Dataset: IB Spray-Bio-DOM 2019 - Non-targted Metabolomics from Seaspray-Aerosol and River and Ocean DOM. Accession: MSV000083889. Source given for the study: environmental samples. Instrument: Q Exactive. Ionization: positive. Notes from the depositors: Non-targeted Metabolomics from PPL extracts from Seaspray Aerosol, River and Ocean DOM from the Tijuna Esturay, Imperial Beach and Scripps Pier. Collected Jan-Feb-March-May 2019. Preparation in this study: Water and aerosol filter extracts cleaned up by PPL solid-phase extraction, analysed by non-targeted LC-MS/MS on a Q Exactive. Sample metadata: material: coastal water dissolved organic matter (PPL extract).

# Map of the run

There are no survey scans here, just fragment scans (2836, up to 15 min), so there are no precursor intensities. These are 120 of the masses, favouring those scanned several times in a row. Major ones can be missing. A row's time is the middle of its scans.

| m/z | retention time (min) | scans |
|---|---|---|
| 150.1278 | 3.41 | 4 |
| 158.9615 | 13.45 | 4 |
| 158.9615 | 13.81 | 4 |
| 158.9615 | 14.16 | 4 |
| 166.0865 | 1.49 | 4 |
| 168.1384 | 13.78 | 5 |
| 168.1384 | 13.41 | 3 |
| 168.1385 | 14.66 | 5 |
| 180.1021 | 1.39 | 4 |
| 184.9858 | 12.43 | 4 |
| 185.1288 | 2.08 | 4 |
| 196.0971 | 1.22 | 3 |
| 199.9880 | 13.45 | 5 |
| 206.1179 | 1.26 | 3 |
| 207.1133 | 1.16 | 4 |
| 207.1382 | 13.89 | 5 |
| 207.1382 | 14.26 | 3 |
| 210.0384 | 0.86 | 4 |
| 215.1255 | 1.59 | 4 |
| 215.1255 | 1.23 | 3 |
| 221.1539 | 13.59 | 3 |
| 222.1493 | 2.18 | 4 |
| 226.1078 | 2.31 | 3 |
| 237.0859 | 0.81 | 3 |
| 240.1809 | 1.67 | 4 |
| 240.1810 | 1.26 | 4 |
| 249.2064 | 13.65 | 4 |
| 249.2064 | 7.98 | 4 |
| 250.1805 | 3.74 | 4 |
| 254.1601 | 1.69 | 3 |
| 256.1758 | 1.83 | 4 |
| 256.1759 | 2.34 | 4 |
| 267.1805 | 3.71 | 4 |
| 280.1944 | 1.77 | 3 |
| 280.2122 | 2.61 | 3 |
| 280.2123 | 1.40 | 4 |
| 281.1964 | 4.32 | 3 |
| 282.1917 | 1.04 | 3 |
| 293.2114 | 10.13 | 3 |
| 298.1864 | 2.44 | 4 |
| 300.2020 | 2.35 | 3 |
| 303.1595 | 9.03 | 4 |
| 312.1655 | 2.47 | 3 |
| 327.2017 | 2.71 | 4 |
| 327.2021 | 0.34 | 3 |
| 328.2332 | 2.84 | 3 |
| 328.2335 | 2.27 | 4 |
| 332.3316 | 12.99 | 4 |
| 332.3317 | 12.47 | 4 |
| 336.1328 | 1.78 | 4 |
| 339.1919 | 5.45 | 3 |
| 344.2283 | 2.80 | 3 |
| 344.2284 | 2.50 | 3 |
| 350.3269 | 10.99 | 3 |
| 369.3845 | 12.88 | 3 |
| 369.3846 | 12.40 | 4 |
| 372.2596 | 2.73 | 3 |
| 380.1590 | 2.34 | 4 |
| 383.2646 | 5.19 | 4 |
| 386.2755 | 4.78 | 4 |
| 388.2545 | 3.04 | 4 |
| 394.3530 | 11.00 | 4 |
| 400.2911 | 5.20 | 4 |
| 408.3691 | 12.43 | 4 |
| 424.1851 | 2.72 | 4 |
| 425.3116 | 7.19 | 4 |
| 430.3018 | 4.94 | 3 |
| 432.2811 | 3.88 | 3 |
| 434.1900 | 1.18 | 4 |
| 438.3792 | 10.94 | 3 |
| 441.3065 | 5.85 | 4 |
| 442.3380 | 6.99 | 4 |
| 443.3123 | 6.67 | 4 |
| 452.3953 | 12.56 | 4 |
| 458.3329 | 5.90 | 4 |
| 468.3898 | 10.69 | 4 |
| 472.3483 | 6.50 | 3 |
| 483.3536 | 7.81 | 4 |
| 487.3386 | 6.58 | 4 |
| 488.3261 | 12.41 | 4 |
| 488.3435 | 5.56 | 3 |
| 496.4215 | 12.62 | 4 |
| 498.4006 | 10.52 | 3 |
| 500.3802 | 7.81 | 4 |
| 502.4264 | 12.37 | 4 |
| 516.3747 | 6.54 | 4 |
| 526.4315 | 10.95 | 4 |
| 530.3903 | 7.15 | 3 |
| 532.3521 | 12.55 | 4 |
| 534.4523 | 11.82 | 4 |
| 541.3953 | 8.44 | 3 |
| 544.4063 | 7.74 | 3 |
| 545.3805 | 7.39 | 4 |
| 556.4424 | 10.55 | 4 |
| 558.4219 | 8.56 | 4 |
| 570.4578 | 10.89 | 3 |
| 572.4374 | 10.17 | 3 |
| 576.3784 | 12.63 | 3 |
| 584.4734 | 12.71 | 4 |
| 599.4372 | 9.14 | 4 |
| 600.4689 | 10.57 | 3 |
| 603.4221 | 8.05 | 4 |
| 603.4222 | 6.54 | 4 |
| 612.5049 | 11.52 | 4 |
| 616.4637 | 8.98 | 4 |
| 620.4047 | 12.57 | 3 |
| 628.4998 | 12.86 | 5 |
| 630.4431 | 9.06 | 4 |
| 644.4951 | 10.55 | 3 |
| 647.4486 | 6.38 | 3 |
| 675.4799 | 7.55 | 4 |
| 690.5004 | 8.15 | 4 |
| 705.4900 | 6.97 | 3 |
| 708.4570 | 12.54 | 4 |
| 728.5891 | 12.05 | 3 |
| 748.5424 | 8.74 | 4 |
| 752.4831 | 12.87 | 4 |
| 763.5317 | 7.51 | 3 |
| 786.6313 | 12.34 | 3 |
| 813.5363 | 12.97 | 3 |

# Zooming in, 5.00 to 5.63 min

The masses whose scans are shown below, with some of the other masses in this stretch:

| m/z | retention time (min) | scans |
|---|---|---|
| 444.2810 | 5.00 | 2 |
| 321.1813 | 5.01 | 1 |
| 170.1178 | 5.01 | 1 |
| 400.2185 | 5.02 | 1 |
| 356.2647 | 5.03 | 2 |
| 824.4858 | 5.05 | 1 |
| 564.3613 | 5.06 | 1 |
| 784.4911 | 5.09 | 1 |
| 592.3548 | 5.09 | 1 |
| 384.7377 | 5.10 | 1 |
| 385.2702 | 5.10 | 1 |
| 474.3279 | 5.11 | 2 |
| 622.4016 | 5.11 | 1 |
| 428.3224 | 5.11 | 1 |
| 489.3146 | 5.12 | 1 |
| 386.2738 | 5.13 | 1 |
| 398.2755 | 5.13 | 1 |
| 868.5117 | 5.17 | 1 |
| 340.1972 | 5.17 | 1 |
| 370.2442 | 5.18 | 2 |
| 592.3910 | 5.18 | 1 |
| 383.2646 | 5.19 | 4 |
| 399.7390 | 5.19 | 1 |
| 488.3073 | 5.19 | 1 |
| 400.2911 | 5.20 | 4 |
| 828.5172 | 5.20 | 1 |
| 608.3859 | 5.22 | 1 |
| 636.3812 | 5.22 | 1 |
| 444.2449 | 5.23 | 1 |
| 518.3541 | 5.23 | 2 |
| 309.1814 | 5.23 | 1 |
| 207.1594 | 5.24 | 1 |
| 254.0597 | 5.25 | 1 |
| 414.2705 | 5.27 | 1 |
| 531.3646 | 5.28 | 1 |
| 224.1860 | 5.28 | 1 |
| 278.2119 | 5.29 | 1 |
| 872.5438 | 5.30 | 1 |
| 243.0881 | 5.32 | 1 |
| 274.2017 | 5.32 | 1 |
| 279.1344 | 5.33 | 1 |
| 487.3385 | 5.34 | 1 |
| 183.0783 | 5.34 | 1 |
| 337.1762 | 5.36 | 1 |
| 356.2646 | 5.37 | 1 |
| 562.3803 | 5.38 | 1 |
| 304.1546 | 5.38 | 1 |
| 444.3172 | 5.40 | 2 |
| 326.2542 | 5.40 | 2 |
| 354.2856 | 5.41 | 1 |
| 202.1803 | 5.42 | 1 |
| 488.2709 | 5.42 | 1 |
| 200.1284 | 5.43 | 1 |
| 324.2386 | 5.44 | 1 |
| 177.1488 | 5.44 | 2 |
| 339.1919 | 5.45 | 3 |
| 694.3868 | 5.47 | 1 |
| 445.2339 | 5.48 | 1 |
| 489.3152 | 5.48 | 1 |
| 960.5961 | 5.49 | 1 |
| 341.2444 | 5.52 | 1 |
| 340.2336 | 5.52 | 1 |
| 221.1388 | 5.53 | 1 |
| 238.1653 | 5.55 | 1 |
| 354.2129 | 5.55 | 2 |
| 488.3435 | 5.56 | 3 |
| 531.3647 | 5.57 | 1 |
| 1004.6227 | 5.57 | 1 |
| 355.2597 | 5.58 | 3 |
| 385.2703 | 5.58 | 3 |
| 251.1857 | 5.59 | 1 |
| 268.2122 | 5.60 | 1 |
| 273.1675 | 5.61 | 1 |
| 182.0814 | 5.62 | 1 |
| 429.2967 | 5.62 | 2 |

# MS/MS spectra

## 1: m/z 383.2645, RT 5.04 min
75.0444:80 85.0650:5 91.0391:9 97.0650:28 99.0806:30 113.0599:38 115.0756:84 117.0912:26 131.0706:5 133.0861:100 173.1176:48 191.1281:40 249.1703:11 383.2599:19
Likely formula C18H38O8 ([M+H]+, ion C18H39O8+). Class: Organooxygen compounds.
Peak formulas, by exact mass: 75.0444 = C3H7O2+; 85.0650 = C5H9O+; 91.0391 = C3H7O3+; 97.0650 = C6H9O+; 99.0806 = C6H11O+; 113.0599 = C6H9O2+; 115.0756 = C6H11O2+; 117.0912 = C6H13O2+; 131.0706 = C6H11O3+; 173.1176 = C9H17O3+; 191.1281 = C9H19O4+; 249.1703 = C12H25O5+; 383.2599 = C18H39O8+ precursor

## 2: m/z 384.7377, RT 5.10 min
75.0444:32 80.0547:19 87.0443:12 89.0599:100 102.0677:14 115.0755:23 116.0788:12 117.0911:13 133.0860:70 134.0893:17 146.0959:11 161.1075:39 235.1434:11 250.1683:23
Small ions: 161.1075 C10H13N2+, 117.0911 C6H13O2+, 115.0755 C6H11O2+, 89.0599 C4H9O2+, 87.0443 C4H7O2+, 75.0444 C3H7O2+. Possible markers: 89.0599 (polyethylene glycol unit).

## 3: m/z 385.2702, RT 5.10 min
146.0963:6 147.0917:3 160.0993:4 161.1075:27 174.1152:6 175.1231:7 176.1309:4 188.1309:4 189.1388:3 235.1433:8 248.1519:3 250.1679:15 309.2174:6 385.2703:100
Tentative composition C20H37N2O5+.
Peak formulas, by exact mass: 146.0963 = C10H12N+; 147.0917 = C9H11N2+; 160.0993 = C10H12N2+•; 161.1075 = C10H13N2+; 174.1152 = C11H14N2+•; 175.1231 = C11H15N2+; 176.1309 = C11H16N2+•; 188.1309 = C12H16N2+•; 189.1388 = C12H17N2+; 250.1679 = C14H22N2O2+•; 309.2174 = C17H29N2O3+ (loss of C3H8O2); 385.2703 = C20H37N2O5+ precursor

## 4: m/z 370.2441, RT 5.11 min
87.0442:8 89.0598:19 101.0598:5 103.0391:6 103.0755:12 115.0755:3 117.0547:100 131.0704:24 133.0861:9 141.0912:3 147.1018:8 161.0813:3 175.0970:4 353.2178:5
Likely formula C16H32O8 ([M+NH4]+, ion C16H36NO8+).
Chance of each structure for C16H32O8 [M+NH4]+: CCOC(=O)CCOCCOCCOCCOCCOCCOC 18%; COC(=O)COCCOCCOCCOCCOCCOC(C)C 18%; none of these 64%
Peak formulas, by exact mass: 87.0442 = C4H7O2+; 89.0598 = C4H9O2+; 101.0598 = C5H9O2+; 103.0391 = C4H7O3+; 103.0755 = C5H11O2+; 117.0547 = C5H9O3+; 131.0704 = C6H11O3+; 147.1018 = C7H15O3+; 353.2178 = C16H33O8+ (loss of NH3)

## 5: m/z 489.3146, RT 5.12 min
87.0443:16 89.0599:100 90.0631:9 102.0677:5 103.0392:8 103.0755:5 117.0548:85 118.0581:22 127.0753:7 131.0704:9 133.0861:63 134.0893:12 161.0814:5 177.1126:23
Small ions: 161.0814 C7H13O4+, 131.0704 C6H11O3+, 127.0753 C7H11O2+, 117.0548 C5H9O3+, 103.0755 C5H11O2+, 103.0392 C4H7O3+, 89.0599 C4H9O2+, 87.0443 C4H7O2+. Possible markers: 89.0599 (polyethylene glycol unit).

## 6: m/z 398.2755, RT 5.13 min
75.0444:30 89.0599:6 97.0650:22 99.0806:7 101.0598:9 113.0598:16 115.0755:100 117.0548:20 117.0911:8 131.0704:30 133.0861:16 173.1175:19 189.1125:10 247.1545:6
Likely formula C18H36O8 ([M+NH4]+, ion C18H40NO8+).
Peak formulas, by exact mass: 75.0444 = C3H7O2+; 89.0599 = C4H9O2+; 97.0650 = C6H9O+; 99.0806 = C6H11O+; 101.0598 = C5H9O2+; 113.0598 = C6H9O2+; 115.0755 = C6H11O2+; 117.0548 = C5H9O3+; 117.0911 = C6H13O2+; 131.0704 = C6H11O3+; 173.1175 = C9H17O3+; 189.1125 = C9H17O4+

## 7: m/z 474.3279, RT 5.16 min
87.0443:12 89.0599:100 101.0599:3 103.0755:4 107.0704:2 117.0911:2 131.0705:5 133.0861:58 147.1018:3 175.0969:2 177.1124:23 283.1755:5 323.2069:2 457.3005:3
Likely formula C21H44O10 ([M+NH4]+, ion C21H48NO10+). Class: Organooxygen compounds.
Chance of each structure for C21H44O10 [M+NH4]+: CCOCCOCCOCCOCCOCCOCCOCCOCCOCCOC 12%; none of these 88%
Peak formulas, by exact mass: 87.0443 = C4H7O2+; 89.0599 = C4H9O2+; 103.0755 = C5H11O2+; 131.0705 = C6H11O3+; 177.1124 = C8H17O4+; 283.1755 = C12H27O7+

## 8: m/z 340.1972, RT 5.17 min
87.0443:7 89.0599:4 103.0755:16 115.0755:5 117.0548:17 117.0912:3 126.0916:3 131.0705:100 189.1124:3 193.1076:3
Likely formula C14H26O8 ([M+NH4]+, ion C14H30NO8+).
Peak formulas, by exact mass: 87.0443 = C4H7O2+; 103.0755 = C5H11O2+; 115.0755 = C6H11O2+; 117.0548 = C5H9O3+; 131.0705 = C6H11O3+

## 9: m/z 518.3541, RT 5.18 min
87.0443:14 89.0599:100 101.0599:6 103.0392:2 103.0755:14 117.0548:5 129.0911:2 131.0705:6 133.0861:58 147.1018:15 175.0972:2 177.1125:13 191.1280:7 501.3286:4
Likely formula C23H48O11 ([M+NH4]+, ion C23H52NO11+). Class: Organooxygen compounds.
Peak formulas, by exact mass: 87.0443 = C4H7O2+; 89.0599 = C4H9O2+; 101.0599 = C5H9O2+; 103.0755 = C5H11O2+; 117.0548 = C5H9O3+; 131.0705 = C6H11O3+; 147.1018 = C7H15O3+; 177.1125 = C8H17O4+; 191.1280 = C9H19O4+

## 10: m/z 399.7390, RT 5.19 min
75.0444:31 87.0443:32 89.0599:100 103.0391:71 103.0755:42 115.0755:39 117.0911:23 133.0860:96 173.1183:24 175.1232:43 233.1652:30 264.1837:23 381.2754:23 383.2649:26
Small ions: 117.0911 C6H13O2+, 115.0755 C6H11O2+, 103.0755 C5H11O2+, 103.0391 C4H7O3+, 89.0599 C4H9O2+, 87.0443 C4H7O2+, 75.0444 C3H7O2+. Possible markers: 89.0599 (polyethylene glycol unit).

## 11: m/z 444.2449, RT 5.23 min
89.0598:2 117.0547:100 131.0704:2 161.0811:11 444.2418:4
Likely formula C18H34O11 ([M+NH4]+, ion C18H38NO11+). Class: Carboxylic acids and derivatives.
Chance of each structure for C18H34O11 [M+NH4]+: COC(=O)COCCOCCOCCOCCOCCOCCOCC(=O)OC 45%; O=C(O)CCOCCOCCOCCOCCOCCOCCOCCC(=O)O 16%; none of these 39%
Peak formulas, by exact mass: 117.0547 = C5H9O3+; 161.0811 = C7H13O4+; 444.2418 = C18H38NO11+ precursor

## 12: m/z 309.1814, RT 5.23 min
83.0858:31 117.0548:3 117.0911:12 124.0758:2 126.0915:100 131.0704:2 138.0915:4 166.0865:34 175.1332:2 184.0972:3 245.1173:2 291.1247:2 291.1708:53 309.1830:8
Ion formula C16H25N2O4+; adduct and structure open. A better scan would help confirm this.
Peak formulas, by exact mass: 83.0858 = C6H11+; 117.0911 = C6H13O2+; 126.0915 = C7H12NO+; 138.0915 = C8H12NO+; 166.0865 = C9H12NO2+; 291.1708 = C16H23N2O3+ (loss of H2O); 309.1830 = C16H25N2O4+ precursor

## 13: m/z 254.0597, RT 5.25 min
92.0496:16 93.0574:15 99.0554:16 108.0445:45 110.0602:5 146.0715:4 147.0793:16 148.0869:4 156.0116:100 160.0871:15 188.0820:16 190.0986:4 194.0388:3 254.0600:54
Likely formula C10H11N3O3S ([M+H]+, ion C10H12N3O3S+). Class: Benzene and substituted derivatives.
Peak formulas, by exact mass: 92.0496 = C6H6N+; 93.0574 = C6H7N+•; 99.0554 = C4H7N2O+; 108.0445 = C6H6NO+; 110.0602 = C6H8NO+; 146.0715 = C8H8N3+; 147.0793 = C8H9N3+•; 156.0116 = C6H6NO2S+ (loss of C4H6N2O); 160.0871 = C9H10N3+ (loss of CH2O3S); 188.0820 = C10H10N3O+ (loss of H2O2S); 254.0600 = C10H12N3O3S+ precursor

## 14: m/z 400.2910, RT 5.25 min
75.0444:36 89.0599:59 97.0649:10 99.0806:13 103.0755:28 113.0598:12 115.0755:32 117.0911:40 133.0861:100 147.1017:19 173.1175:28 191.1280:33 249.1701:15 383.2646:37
This mass peaks at the same time as that of scan 1, and together they fit one molecule, C18H38O8, as [M+H]+ there and [M+NH4]+ here. The ion is then C18H42NO8+.
Peak formulas, by exact mass: 75.0444 = C3H7O2+; 89.0599 = C4H9O2+; 97.0649 = C6H9O+; 99.0806 = C6H11O+; 103.0755 = C5H11O2+; 113.0598 = C6H9O2+; 115.0755 = C6H11O2+; 117.0911 = C6H13O2+; 147.1017 = C7H15O3+; 173.1175 = C9H17O3+; 191.1280 = C9H19O4+; 383.2646 = C18H39O8+ (loss of NH3)

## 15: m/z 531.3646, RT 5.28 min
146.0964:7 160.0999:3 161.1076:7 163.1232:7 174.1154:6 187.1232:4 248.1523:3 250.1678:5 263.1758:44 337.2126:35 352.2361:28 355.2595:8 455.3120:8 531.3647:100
Small ions: 163.1232 C10H15N2+, 161.1076 C10H13N2+, 146.0964 C10H12N+. Formula candidates: C27H51N2O8+ 0.34.

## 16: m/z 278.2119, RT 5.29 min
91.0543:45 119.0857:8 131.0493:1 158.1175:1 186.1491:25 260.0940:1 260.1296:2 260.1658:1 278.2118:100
Likely formula C17H28NO2 ([M]+, ion C17H28NO2+).
Chance of each structure: C[N+](C)(CCCCCCCC(=O)O)Cc1ccccc1 as [M]+ (in silico) 18%; 10-(benzylamino)decanoic acid, O=C(O)CCCCCCCCCNCc1ccccc1 as [M+H]+ 4%; none of these 78%
Peak formulas, by exact mass: 91.0543 = C7H7+; 119.0857 = C9H11+; 186.1491 = C10H20NO2+ (loss of C7H8); 278.2118 = C17H28NO2+ precursor

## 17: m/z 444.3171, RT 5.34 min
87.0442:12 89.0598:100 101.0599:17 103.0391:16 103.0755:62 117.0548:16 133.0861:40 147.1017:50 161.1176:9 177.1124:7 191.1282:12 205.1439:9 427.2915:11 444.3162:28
Likely formula C20H42O9 ([M+NH4]+, ion C20H46NO9+). Class: Organooxygen compounds.
Peak formulas, by exact mass: 87.0442 = C4H7O2+; 89.0598 = C4H9O2+; 101.0599 = C5H9O2+; 103.0391 = C4H7O3+; 103.0755 = C5H11O2+; 117.0548 = C5H9O3+; 147.1017 = C7H15O3+; 161.1176 = C8H17O3+; 177.1124 = C8H17O4+; 191.1282 = C9H19O4+; 205.1439 = C10H21O4+; 427.2915 = C20H43O9+ (loss of NH3); 444.3162 = C20H46NO9+ precursor

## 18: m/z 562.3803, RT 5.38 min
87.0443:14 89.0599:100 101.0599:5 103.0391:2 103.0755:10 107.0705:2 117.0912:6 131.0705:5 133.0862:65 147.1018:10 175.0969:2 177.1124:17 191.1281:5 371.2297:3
Likely formula C25H52O12 ([M+NH4]+, ion C25H56NO12+). Class: Organooxygen compounds.
Chance of each structure for C25H52O12 [M+NH4]+: CC(C)OCCOCCOCCOCCOCCOCCOCCOCCOCCOCCOCCO 6%; CCOCCOCCOCCOCCOCCOCCOCCOCCOCCOCCOCCOC 5%; CC(COCCOCCOCCOCCOCCO)OCC(C)OCC(C)OCCOCCOCCO (in silico) 4%; none of these 85%
Peak formulas, by exact mass: 87.0443 = C4H7O2+; 89.0599 = C4H9O2+; 101.0599 = C5H9O2+; 103.0755 = C5H11O2+; 117.0912 = C6H13O2+; 131.0705 = C6H11O3+; 147.1018 = C7H15O3+; 177.1124 = C8H17O4+; 191.1281 = C9H19O4+

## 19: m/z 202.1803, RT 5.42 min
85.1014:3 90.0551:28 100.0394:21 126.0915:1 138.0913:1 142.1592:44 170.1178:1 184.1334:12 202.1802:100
Likely formula C11H23NO2 ([M+H]+, ion C11H24NO2+). Class: Carboxylic acids and derivatives.
Chance of each structure for C11H23NO2 [M+H]+: CCCCCC(CC)NC(C)C(=O)O 39%; 3-(octylamino)propanoic acid, CCCCCCCCNCCC(=O)O 5%; none of these 56%
Peak formulas, by exact mass: 85.1014 = C6H13+; 90.0551 = C3H8NO2+; 142.1592 = C9H20N+ (loss of C2H4O2); 202.1802 = C11H24NO2+ precursor

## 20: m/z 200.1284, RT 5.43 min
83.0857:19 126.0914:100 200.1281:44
Likely formula C10H17NO3 ([M+H]+, ion C10H18NO3+).
Peak formulas, by exact mass: 83.0857 = C6H11+; 126.0914 = C7H12NO+ (loss of C3H6O2); 200.1281 = C10H18NO3+ precursor

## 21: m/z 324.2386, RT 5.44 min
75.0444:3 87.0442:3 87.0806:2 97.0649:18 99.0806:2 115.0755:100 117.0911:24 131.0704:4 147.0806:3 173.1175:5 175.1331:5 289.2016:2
Likely formula C15H30O6 ([M+NH4]+, ion C15H34NO6+).
Peak formulas, by exact mass: 97.0649 = C6H9O+; 115.0755 = C6H11O2+; 117.0911 = C6H13O2+; 173.1175 = C9H17O3+; 175.1331 = C9H19O3+

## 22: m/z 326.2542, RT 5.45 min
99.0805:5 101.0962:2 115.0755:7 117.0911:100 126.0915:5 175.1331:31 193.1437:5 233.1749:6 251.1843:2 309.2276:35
Tentatively PPG (5), CC(O)COC(C)COC(C)COC(C)COC(C)CO or a related isomer (C15H32O6, [M+NH4]+). Class: Organooxygen compounds.
Chance of each structure for C15H32O6 [M+NH4]+: PPG (5), CC(O)COC(C)COC(C)COC(C)COC(C)CO 33%; OCCCOCCCOCCCOCCCOCCCO 22%; CC(O)COCC(C)OCC(C)OCC(C)OCC(C)O (in silico) 6%; CC(O)COC(C)COCC(C)OCC(C)OCC(C)O 4%; CC(O)COCC(C)OC(C)COCC(C)OC(C)CO 3%; none of these 32%
Peak formulas, by exact mass: 99.0805 = C6H11O+; 115.0755 = C6H11O2+; 117.0911 = C6H13O2+; 175.1331 = C9H19O3+; 193.1437 = C9H21O4+; 233.1749 = C12H25O4+; 309.2276 = C15H33O6+ (loss of NH3)

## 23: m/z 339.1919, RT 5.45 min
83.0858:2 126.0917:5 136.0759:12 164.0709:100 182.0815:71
Formula candidates: C17H27N2O5+ 0.89. If right, neutral C17H26N2O5, [M+H]+. If C17H27N2O5+: fragment formulas: 182.0815 C9H12NO3+, 164.0709 C9H10NO2+, 136.0759 C8H10NO+, 126.0917 C7H12NO+.

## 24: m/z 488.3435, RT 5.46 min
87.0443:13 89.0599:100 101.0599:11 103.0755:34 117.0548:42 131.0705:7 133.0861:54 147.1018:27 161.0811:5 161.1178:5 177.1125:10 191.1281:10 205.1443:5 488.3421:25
Likely formula C22H46O10 ([M+NH4]+, ion C22H50NO10+). Class: Organooxygen compounds.
Peak formulas, by exact mass: 87.0443 = C4H7O2+; 89.0599 = C4H9O2+; 101.0599 = C5H9O2+; 103.0755 = C5H11O2+; 117.0548 = C5H9O3+; 131.0705 = C6H11O3+; 147.1018 = C7H15O3+; 161.0811 = C7H13O4+; 161.1178 = C8H17O3+; 177.1125 = C8H17O4+; 191.1281 = C9H19O4+; 205.1443 = C10H21O4+; 488.3421 = C22H50NO10+ precursor

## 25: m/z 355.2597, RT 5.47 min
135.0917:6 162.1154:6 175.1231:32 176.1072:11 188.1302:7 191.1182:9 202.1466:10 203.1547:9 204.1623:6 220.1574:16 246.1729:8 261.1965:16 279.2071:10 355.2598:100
Tentatively Cc1cccc(N(CC(C)O)CC(C)O)c1N(CC(C)O)CC(C)O or a related isomer (C19H34N2O4, [M+H]+). Class: Benzene and substituted derivatives.
Chance of each structure for C19H34N2O4 [M+H]+: Cc1cccc(N(CC(C)O)CC(C)O)c1N(CC(C)O)CC(C)O 33%; Cc1ccc(N(CC(C)O)CC(C)O)cc1N(CC(C)O)CC(C)O 5%; none of these 62%
Peak formulas, by exact mass: 135.0917 = C8H11N2+; 162.1154 = C10H14N2+•; 175.1231 = C11H15N2+; 176.1072 = C11H14NO+; 188.1302 = C12H16N2+•; 191.1182 = C11H15N2O+; 204.1623 = C13H20N2+•; 220.1574 = C13H20N2O+•; 261.1965 = C16H25N2O+; 279.2071 = C16H27N2O2+ (loss of C3H8O2); 355.2598 = C19H35N2O4+ precursor

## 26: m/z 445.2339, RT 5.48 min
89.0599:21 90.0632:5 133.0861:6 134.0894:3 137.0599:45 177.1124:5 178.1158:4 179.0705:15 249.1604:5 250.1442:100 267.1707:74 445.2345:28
Likely formula C24H32N2O6 ([M+H]+, ion C24H33N2O6+). Class: Phenols.
Chance of each structure for C24H32N2O6 [M+H]+: JBIR-94, COc1cc(CCC(=O)NCCCCNC(=O)CCc2ccc(O)c(OC)c2)ccc1O 50%; COc1ccc(CCC(=O)NCCCCNC(=O)CCc2ccc(OC)c(O)c2)cc1O (in silico) 5%; none of these 45%
Peak formulas, by exact mass: 137.0599 = C8H9O2+; 179.0705 = C10H11O3+; 249.1604 = C14H21N2O2+; 250.1442 = C14H20NO3+; 267.1707 = C14H23N2O3+; 445.2345 = C24H33N2O6+ precursor

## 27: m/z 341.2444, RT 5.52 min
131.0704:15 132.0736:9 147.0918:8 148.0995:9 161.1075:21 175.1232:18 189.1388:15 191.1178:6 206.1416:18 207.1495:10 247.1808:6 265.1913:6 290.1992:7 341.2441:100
Likely formula C18H32N2O4 ([M+H]+, ion C18H33N2O4+).
Chance of each structure for C18H32N2O4 [M+H]+: CC(O)CN(CC(C)O)c1cccc(N(CC(C)O)CC(C)O)c1 29%; CC(O)CN(CC(C)O)c1ccc(N(CC(C)O)CC(C)O)cc1 5%; none of these 66%
Peak formulas, by exact mass: 131.0704 = C6H11O3+; 147.0918 = C9H11N2+; 148.0995 = C9H12N2+•; 161.1075 = C10H13N2+; 175.1232 = C11H15N2+; 206.1416 = C12H18N2O+•; 207.1495 = C12H19N2O+; 247.1808 = C15H23N2O+; 265.1913 = C15H25N2O2+ (loss of C3H8O2); 290.1992 = C17H26N2O2+•; 341.2441 = C18H33N2O4+ precursor

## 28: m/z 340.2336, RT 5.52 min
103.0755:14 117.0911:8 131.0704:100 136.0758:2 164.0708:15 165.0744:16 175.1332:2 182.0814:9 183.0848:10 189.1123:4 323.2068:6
Likely formula C15H30O7 ([M+NH4]+, ion C15H34NO7+).
Peak formulas, by exact mass: 103.0755 = C5H11O2+; 117.0911 = C6H13O2+; 131.0704 = C6H11O3+; 164.0708 = C9H10NO2+; 182.0814 = C9H12NO3+; 323.2068 = C15H31O7+ (loss of NH3)

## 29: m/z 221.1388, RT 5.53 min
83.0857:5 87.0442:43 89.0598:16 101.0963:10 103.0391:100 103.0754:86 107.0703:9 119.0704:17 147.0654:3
Likely formula C10H20O5 ([M+H]+, ion C10H21O5+).
Chance of each structure for C10H20O5 [M+H]+: 2-[2-(2-butoxyethoxy)ethoxy]acetic acid, CCCCOCCOCCOCC(=O)O 34%; none of these 66%
Peak formulas, by exact mass: 83.0857 = C6H11+; 87.0442 = C4H7O2+; 89.0598 = C4H9O2+; 101.0963 = C6H13O+; 103.0391 = C4H7O3+; 103.0754 = C5H11O2+; 107.0703 = C4H11O3+; 119.0704 = C5H11O3+

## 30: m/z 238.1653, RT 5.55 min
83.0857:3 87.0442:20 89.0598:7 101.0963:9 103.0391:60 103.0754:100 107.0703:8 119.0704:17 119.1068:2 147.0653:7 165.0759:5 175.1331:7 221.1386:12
Elutes with scan 29, and the two masses fit one molecule, C10H20O5, as [M+H]+ there and [M+NH4]+ here. So this ion is probably C10H24NO5+.
Peak formulas, by exact mass: 87.0442 = C4H7O2+; 89.0598 = C4H9O2+; 101.0963 = C6H13O+; 103.0391 = C4H7O3+; 103.0754 = C5H11O2+; 107.0703 = C4H11O3+; 119.0704 = C5H11O3+; 165.0759 = C6H13O5+ (loss of C4H11N); 175.1331 = C9H19O3+ (loss of CH5NO2); 221.1386 = C10H21O5+ (loss of NH3)

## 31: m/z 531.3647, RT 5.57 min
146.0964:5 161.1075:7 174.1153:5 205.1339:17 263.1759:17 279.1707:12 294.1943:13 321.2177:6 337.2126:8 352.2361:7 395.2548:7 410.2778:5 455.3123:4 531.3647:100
Small ions: 161.1075 C10H13N2+, 146.0964 C10H12N+.

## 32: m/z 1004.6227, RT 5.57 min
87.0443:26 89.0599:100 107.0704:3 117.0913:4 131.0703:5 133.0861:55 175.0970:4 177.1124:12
Likely OCCOCCOCCOCCOCCOCCOCCOCCOCCOCCOCCOCCOCCOCCOCCOCCOCCOCCOCCOCCOCCOCCO (C44H90O23, [M+NH4]+). Class: Organooxygen compounds.
Chance of each structure for C44H90O23 [M+NH4]+: OCCOCCOCCOCCOCCOCCOCCOCCOCCOCCOCCOCCOCCOCCOCCOCCOCCOCCOCCOCCOCCOCCO 75%; none of these 25%
Peak formulas, by exact mass: 87.0443 = C4H7O2+; 89.0599 = C4H9O2+ (*CCOCCO); 117.0913 = C6H13O2+; 131.0703 = C6H11O3+; 175.0970 = C8H15O4+; 177.1124 = C8H17O4+ (*CCOCCOCCOCCO)

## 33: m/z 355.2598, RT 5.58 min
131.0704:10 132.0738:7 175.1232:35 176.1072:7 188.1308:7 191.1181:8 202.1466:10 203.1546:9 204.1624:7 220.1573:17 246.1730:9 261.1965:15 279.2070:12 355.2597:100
Tentatively Cc1cccc(N(CC(C)O)CC(C)O)c1N(CC(C)O)CC(C)O or a related isomer (C19H34N2O4, [M+H]+). Class: Benzene and substituted derivatives.
Chance of each structure for C19H34N2O4 [M+H]+: Cc1cccc(N(CC(C)O)CC(C)O)c1N(CC(C)O)CC(C)O 33%; Cc1ccc(N(CC(C)O)CC(C)O)cc1N(CC(C)O)CC(C)O 5%; none of these 62%
Peak formulas, by exact mass: 131.0704 = C6H11O3+; 175.1232 = C11H15N2+; 176.1072 = C11H14NO+; 188.1308 = C12H16N2+•; 191.1181 = C11H15N2O+; 204.1624 = C13H20N2+•; 220.1573 = C13H20N2O+•; 261.1965 = C16H25N2O+; 279.2070 = C16H27N2O2+ (loss of C3H8O2); 355.2597 = C19H35N2O4+ precursor

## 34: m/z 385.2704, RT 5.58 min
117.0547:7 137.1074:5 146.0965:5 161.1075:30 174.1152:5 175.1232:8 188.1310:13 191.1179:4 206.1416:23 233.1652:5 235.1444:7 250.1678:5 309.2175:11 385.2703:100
Tentative composition C20H37N2O5+.
Peak formulas, by exact mass: 117.0547 = C5H9O3+; 137.1074 = C8H13N2+; 146.0965 = C10H12N+; 161.1075 = C10H13N2+; 174.1152 = C11H14N2+•; 175.1232 = C11H15N2+; 188.1310 = C12H16N2+•; 191.1179 = C11H15N2O+; 206.1416 = C12H18N2O+•; 250.1678 = C14H22N2O2+•; 309.2175 = C17H29N2O3+ (loss of C3H8O2); 385.2703 = C20H37N2O5+ precursor

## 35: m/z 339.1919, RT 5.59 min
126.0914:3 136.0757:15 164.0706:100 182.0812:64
Level 4: C17H26N2O5 | [M+H]+.
Peak formulas, by exact mass: 136.0757 = C8H10NO+; 164.0706 = C9H10NO2+; 182.0812 = C9H12NO3+

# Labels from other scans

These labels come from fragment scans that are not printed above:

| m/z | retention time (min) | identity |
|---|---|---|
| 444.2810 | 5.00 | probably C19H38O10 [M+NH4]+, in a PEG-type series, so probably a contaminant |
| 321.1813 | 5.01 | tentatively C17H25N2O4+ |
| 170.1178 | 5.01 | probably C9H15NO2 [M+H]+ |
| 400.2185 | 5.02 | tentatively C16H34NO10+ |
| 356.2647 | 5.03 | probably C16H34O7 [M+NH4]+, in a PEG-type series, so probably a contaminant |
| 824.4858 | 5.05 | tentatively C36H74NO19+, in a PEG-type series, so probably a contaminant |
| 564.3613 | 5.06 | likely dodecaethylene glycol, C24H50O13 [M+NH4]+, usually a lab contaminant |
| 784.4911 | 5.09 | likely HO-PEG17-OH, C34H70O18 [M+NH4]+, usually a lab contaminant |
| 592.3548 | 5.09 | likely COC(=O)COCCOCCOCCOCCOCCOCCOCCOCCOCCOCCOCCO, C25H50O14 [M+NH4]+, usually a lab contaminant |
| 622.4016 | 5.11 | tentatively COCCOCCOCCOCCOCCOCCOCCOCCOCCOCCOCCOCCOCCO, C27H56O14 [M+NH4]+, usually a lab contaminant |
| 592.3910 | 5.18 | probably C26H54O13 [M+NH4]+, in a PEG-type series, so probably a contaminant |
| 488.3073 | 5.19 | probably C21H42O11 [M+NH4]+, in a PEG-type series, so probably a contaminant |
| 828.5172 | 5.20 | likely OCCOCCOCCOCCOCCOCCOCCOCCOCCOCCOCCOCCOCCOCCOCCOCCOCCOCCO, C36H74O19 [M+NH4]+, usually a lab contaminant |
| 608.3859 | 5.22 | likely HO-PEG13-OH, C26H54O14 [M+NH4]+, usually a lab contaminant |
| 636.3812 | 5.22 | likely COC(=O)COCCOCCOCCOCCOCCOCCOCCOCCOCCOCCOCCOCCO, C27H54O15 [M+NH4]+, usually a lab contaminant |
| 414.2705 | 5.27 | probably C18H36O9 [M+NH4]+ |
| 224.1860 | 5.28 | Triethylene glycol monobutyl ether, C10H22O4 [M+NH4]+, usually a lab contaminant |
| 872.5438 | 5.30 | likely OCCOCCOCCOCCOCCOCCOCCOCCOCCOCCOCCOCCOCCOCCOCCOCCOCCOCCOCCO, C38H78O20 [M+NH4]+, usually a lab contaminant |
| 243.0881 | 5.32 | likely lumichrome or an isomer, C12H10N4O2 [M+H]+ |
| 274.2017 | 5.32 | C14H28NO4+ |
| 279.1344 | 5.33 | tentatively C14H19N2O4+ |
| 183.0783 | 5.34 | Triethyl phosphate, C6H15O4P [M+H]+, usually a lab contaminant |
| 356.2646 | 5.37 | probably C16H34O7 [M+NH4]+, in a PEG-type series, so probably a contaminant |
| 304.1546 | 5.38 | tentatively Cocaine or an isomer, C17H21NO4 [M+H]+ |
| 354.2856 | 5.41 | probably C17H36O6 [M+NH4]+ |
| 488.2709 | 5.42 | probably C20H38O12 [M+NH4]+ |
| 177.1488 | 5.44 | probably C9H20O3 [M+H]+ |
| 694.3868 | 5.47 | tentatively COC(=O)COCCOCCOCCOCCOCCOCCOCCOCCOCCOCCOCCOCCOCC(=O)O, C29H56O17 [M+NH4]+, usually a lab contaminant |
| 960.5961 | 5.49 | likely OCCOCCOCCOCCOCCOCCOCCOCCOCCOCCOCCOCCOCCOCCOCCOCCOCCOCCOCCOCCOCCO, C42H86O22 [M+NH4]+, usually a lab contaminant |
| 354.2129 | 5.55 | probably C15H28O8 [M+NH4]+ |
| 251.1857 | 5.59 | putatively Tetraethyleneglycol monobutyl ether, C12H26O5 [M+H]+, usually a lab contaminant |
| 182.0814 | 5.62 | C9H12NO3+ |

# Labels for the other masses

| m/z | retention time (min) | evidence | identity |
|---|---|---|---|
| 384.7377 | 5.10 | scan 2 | unlabelled |
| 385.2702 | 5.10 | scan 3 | tentatively C20H37N2O5+ |
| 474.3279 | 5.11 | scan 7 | probably C21H44O10 [M+NH4]+, in a PEG-type series, so probably a contaminant |
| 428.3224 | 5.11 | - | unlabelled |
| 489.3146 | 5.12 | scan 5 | unlabelled |
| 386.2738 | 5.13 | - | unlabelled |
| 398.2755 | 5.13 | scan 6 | probably C18H36O8 [M+NH4]+ |
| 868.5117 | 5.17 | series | likely a PEG-type polymer or detergent, in a series 44.026 Da apart in neutral mass |
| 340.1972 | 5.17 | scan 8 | probably C14H26O8 [M+NH4]+ |
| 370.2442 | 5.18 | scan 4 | probably C16H32O8 [M+NH4]+ |
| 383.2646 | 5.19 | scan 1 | probably C18H38O8 [M+H]+ |
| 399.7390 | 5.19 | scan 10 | unlabelled |
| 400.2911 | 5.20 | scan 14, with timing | probably [M+NH4]+ of the molecule that gives 383.2646 (C18H38O8) |
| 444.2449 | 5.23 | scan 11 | probably C18H34O11 [M+NH4]+ |
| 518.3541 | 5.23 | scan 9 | probably C23H48O11 [M+NH4]+, in a PEG-type series, so probably a contaminant |
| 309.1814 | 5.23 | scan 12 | probably C16H25N2O4+ |
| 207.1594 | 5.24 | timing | probably [M+H]+ of the molecule that gives 224.1860 (Triethylene glycol monobutyl ether), usually a lab contaminant |
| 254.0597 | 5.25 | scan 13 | probably C10H11N3O3S [M+H]+ |
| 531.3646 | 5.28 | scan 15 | unlabelled |
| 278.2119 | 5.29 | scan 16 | probably C17H28NO2 [M]+ |
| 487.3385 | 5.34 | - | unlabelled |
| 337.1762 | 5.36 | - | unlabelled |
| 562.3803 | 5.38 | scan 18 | probably C25H52O12 [M+NH4]+, in a PEG-type series, so probably a contaminant |
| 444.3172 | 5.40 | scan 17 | probably C20H42O9 [M+NH4]+, in a PEG-type series, so probably a contaminant |
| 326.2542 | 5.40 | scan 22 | tentatively PPG (5) or an isomer, C15H32O6 [M+NH4]+, usually a lab contaminant |
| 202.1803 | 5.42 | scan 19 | probably C11H23NO2 [M+H]+ |
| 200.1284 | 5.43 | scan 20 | probably C10H17NO3 [M+H]+ |
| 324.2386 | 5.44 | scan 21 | probably C15H30O6 [M+NH4]+ |
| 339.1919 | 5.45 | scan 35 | probably C17H26N2O5 [M+H]+ |
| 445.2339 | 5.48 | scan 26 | probably C24H32N2O6 [M+H]+ |
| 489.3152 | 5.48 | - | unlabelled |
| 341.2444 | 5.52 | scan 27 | probably C18H32N2O4 [M+H]+ |
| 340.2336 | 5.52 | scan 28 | probably C15H30O7 [M+NH4]+ |
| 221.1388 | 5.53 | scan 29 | probably C10H20O5 [M+H]+ |
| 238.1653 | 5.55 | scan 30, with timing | probably [M+NH4]+ of the molecule that gives 221.1388 (C10H20O5) |
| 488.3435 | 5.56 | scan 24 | probably C22H46O10 [M+NH4]+, in a PEG-type series, so probably a contaminant |
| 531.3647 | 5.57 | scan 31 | unlabelled |
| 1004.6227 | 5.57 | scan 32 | likely OCCOCCOCCOCCOCCOCCOCCOCCOCCOCCOCCOCCOCCOCCOCCOCCOCCOCCOCCOCCOCCOCCO, C44H90O23 [M+NH4]+, usually a lab contaminant |
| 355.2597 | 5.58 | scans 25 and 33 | tentatively Cc1cccc(N(CC(C)O)CC(C)O)c1N(CC(C)O)CC(C)O or an isomer, C19H34N2O4 [M+H]+ |
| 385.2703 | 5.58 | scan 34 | tentatively C20H37N2O5+ |
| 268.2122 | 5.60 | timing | probably [M+NH4]+ of the molecule that gives 251.1857 (putatively Tetraethyleneglycol monobutyl ether), usually a lab contaminant |
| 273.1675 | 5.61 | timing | probably [M+Na]+ of the molecule that gives 251.1857 (putatively Tetraethyleneglycol monobutyl ether), usually a lab contaminant |
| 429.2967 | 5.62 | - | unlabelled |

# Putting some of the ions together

- At 5.19 min, 2 masses probably come from one molecule, C18H38O8: 383.2646 [M+H]+ and 400.2911 [M+NH4]+.
- At 5.28 min, 2 masses probably come from one molecule, Triethylene glycol monobutyl ether (C10H22O4), usually a lab contaminant: 224.1860 [M+NH4]+ and 207.1594 [M+H]+.
- At 5.53 min, 2 masses probably come from one molecule, C10H20O5: 221.1388 [M+H]+ and 238.1653 [M+NH4]+.
- At 5.59 min, 3 masses probably come from one molecule, putatively Tetraethyleneglycol monobutyl ether (C12H26O5), usually a lab contaminant: 251.1857 [M+H]+, 273.1675 [M+Na]+ and 268.2122 [M+NH4]+.